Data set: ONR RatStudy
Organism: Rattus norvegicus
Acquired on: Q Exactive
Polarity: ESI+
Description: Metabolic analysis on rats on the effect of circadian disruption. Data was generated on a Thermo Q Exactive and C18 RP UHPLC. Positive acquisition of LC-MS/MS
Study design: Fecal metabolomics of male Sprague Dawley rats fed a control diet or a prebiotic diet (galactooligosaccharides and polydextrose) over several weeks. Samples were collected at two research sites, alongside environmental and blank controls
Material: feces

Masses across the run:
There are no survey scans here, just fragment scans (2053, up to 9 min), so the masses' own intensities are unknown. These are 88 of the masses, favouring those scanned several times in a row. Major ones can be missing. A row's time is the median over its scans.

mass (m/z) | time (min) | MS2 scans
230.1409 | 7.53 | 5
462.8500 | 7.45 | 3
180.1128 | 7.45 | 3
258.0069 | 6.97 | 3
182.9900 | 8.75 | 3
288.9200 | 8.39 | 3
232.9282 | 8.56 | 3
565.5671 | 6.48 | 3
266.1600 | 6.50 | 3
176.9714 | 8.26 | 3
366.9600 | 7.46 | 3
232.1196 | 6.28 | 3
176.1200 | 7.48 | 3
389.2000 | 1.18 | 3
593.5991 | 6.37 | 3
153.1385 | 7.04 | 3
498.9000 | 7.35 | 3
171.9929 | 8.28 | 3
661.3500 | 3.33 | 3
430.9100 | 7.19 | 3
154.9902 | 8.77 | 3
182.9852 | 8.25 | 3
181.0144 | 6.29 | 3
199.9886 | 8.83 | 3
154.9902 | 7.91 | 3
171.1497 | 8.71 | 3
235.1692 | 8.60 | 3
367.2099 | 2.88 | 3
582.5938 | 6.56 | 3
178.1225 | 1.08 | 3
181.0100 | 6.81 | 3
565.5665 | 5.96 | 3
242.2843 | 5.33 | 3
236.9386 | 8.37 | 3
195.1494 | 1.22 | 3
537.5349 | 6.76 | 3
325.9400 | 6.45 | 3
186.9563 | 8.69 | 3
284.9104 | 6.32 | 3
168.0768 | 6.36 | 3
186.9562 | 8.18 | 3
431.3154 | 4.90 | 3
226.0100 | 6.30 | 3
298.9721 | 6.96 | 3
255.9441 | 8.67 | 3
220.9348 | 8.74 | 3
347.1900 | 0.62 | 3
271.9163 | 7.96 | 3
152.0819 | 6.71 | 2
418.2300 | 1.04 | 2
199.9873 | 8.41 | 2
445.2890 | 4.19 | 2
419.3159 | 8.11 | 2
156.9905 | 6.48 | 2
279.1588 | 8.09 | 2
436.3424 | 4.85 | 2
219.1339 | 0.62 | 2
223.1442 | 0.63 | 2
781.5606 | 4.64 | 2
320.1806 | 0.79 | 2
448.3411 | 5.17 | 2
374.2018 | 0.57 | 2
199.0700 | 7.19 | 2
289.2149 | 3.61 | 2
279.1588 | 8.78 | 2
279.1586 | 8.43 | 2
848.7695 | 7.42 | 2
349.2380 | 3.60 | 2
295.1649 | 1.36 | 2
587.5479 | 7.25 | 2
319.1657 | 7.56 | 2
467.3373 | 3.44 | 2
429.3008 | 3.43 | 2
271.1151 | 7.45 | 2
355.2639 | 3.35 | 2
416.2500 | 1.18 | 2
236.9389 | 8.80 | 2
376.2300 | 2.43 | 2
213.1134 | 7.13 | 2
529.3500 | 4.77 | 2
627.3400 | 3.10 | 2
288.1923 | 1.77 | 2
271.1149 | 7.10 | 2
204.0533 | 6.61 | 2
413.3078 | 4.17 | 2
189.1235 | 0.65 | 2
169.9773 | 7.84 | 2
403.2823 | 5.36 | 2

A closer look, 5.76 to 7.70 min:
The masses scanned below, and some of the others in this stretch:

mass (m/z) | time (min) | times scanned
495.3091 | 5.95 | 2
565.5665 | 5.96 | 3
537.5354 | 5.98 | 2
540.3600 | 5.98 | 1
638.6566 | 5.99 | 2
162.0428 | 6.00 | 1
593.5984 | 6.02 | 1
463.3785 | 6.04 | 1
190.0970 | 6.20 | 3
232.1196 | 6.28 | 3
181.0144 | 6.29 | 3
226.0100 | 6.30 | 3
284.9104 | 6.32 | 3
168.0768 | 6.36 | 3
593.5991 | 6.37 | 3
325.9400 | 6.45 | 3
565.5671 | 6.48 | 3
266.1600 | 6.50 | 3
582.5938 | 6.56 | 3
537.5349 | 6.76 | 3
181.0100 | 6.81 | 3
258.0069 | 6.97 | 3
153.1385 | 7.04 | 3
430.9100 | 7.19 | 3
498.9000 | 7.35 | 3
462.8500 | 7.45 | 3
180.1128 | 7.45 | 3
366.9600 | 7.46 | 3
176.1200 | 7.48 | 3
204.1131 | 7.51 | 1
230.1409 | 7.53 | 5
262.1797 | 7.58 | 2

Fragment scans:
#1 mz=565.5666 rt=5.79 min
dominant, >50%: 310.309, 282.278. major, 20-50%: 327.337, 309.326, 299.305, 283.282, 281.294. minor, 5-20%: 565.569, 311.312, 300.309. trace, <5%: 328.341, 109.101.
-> [M+H]+ of C36H72N2O2; probably N-[2-(hexadecanoylamino)ethyl]octadecanamide, CCCCCCCCCCCCCCCCCC(=O)NCCNC(=O)CCCCCCCCCCCCCCC or a near isomer.
Peak formulas, by exact mass: m/z 281.294 C18H37N2+; m/z 282.278 C18H36NO+; m/z 299.305 C18H39N2O+; m/z 309.326 C20H41N2+; m/z 310.309 C20H40NO+; m/z 327.337 C20H43N2O+; m/z 565.569 precursor

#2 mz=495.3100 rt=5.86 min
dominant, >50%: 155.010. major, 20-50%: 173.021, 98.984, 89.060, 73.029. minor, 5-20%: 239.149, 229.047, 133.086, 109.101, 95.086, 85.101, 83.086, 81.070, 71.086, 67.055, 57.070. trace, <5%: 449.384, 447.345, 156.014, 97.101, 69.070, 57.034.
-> Likely formula C24H47O8P ([M+H]+, ion C24H48O8P+).
Peak formulas, by exact mass: m/z 57.070 C4H9+; m/z 67.055 C5H7+; m/z 71.086 C5H11+; m/z 73.029 C3H5O2+; m/z 81.070 C6H9+; m/z 83.086 C6H11+; m/z 85.101 C6H13+; m/z 89.060 C4H9O2+; m/z 95.086 C7H11+; m/z 97.101 C7H13+; m/z 98.984 H4O4P+; m/z 109.101 C8H13+; m/z 133.086 C6H13O3+; m/z 155.010 C3H8O5P+; m/z 173.021 C3H10O6P+; m/z 229.047 C6H14O7P+

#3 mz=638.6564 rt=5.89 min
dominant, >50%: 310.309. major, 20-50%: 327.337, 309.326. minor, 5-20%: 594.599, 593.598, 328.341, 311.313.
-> Candidate ion formulas, none certain: C40H84N3O2+ 0.09. Neutral losses: C2H7N to 593.598.

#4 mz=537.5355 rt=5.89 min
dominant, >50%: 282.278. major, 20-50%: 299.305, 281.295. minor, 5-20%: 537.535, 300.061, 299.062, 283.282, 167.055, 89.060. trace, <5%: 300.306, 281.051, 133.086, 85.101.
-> [M+H]+ of C34H68N2O2; probably N-[2-(hexadecanoylamino)ethyl]hexadecanamide, CCCCCCCCCCCCCCCC(=O)NCCNC(=O)CCCCCCCCCCCCCCC or a near isomer.
Peak formulas, by exact mass: m/z 281.295 C18H37N2+; m/z 282.278 C18H36NO+; m/z 299.305 C18H39N2O+; m/z 537.535 precursor

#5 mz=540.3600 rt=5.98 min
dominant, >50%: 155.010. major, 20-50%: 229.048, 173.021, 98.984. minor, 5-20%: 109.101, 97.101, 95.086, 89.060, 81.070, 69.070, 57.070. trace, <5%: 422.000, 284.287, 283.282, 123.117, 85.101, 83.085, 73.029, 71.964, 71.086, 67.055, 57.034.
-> Small ions: 109.101 C8H13+, 97.101 C7H13+, 95.086 C7H11+, 89.060 C4H9O2+, 81.070 C6H9+, 69.070 C5H9+, 57.070 C4H9+.

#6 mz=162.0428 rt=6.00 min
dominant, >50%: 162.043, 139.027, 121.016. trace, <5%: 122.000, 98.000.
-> Probably not a sample metabolite as such: calcium adduct ion, CaC2H10N4O2+.

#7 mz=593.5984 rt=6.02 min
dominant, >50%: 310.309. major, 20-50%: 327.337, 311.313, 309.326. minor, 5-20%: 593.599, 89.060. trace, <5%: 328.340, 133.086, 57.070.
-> [M+H]+ of C38H76N2O2; probably CCCCCCCCCCCCCCCCCC(=O)NCCNC(=O)CCCCCCCCCCCCCCCCC or a near isomer. Class: Fatty Acyls.
Peak formulas, by exact mass: m/z 309.326 C20H41N2+; m/z 310.309 C20H40NO+; m/z 327.337 C20H43N2O+; m/z 593.599 precursor

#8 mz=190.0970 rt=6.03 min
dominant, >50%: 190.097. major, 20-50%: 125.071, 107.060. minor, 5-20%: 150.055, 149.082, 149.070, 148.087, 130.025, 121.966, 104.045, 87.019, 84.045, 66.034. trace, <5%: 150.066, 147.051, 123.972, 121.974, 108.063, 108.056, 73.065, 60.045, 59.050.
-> Likely formula C10H11N3O ([M+H]+, ion C10H12N3O+). This scan alone may not settle the call.
Ranked candidates for C10H11N3O [M+H]+: 0.18 Cc1cc(C)n2c(=O)cc(C)nc2n1 (in silico); 0.82 other
Peak formulas, by exact mass: m/z 59.050 C3H7O+; m/z 66.034 C4H4N+; m/z 84.045 C4H6NO+; m/z 107.060 C6H7N2+; m/z 108.056 C5H6N3+; m/z 125.071 C6H9N2O+; m/z 148.087 C8H10N3+; m/z 149.070 C8H9N2O+; m/z 150.066 C7H8N3O+; m/z 190.097 precursor

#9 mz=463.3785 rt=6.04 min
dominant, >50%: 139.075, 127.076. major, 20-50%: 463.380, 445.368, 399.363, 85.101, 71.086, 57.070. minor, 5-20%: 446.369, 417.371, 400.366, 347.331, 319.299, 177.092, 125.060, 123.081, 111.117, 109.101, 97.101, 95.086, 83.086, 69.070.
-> Ion formula C29H51O4+; adduct and structure open.
Peak formulas, by exact mass: m/z 57.070 C4H9+; m/z 69.070 C5H9+; m/z 71.086 C5H11+; m/z 83.086 C6H11+; m/z 85.101 C6H13+; m/z 95.086 C7H11+; m/z 97.101 C7H13+; m/z 109.101 C8H13+; m/z 111.117 C8H15+; m/z 123.081 C8H11O+; m/z 125.060 C7H9O2+; m/z 127.076 C7H11O2+; m/z 139.075 C8H11O2+; m/z 177.092 C11H13O2+; m/z 319.299 C22H39O+; m/z 347.331 C24H43O+; m/z 399.363 C28H47O+; m/z 417.371 C28H49O2+; m/z 445.368 C29H49O3+; m/z 463.380 precursor

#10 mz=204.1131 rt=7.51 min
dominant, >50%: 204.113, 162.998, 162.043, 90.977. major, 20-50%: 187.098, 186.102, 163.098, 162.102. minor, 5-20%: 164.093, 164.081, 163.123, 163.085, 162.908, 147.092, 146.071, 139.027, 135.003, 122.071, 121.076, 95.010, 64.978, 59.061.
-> Best ion formula, uncertain: C11H14N3O+. This scan alone may not settle the call.

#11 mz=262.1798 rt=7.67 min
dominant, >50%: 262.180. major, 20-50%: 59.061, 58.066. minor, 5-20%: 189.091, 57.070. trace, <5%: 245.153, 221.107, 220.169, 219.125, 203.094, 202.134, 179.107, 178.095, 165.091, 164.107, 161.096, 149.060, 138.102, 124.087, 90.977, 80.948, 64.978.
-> Ion formula C16H24NO2+; adduct and structure open.
Peak formulas, by exact mass: m/z 57.070 C4H9+; m/z 58.066 C3H8N+; m/z 161.096 C11H13O+; m/z 164.107 C10H14NO+; m/z 189.091 C12H13O2+; m/z 245.153 C16H21O2+; m/z 262.180 precursor

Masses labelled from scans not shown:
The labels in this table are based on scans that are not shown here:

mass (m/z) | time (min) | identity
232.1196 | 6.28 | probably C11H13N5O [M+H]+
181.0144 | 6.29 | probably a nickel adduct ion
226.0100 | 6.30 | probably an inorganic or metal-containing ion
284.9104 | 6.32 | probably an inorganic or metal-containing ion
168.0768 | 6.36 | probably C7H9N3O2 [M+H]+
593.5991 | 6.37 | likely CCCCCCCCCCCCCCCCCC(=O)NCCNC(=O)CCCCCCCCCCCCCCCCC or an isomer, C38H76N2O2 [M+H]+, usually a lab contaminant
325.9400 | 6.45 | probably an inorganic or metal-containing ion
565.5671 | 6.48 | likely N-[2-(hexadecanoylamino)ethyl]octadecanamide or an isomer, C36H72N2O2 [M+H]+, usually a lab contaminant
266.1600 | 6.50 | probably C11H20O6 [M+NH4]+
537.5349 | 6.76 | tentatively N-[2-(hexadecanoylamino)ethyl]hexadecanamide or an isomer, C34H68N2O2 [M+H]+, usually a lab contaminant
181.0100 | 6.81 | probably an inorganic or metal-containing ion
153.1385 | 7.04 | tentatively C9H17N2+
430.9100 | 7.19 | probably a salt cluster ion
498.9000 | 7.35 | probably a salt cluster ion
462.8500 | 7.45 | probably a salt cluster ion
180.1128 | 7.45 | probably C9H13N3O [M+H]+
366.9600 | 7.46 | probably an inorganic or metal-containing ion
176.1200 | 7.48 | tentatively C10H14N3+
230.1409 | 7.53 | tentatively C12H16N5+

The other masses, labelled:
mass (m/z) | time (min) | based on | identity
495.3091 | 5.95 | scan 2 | probably C24H47O8P [M+H]+
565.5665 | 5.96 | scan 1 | likely N-[2-(hexadecanoylamino)ethyl]octadecanamide or an isomer, C36H72N2O2 [M+H]+, usually a lab contaminant
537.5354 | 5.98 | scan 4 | likely N-[2-(hexadecanoylamino)ethyl]hexadecanamide or an isomer, C34H68N2O2 [M+H]+, usually a lab contaminant
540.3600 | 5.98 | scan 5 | no label
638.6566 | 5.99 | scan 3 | no label
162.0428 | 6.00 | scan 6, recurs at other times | probably a calcium adduct ion (perhaps background, or a peak's tail)
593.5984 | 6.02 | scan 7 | likely CCCCCCCCCCCCCCCCCC(=O)NCCNC(=O)CCCCCCCCCCCCCCCCC or an isomer, C38H76N2O2 [M+H]+, usually a lab contaminant
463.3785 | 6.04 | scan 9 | C29H51O4+
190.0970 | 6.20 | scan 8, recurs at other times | probably C10H11N3O [M+H]+ (perhaps background, or a peak's tail)
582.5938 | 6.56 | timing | probably [M+NH4]+ of the molecule that gives 565.5671 (likely N-[2-(hexadecanoylamino)ethyl]octadecanamide or an isomer), usually a lab contaminant
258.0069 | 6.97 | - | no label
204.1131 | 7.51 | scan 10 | tentatively C11H14N3O+
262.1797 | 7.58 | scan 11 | C16H24NO2+

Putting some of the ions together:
- At 6.48 min, 2 masses probably come from one molecule, likely N-[2-(hexadecanoylamino)ethyl]octadecanamide or an isomer (C36H72N2O2), usually a lab contaminant: 565.5671 [M+H]+ and 582.5938 [M+NH4]+.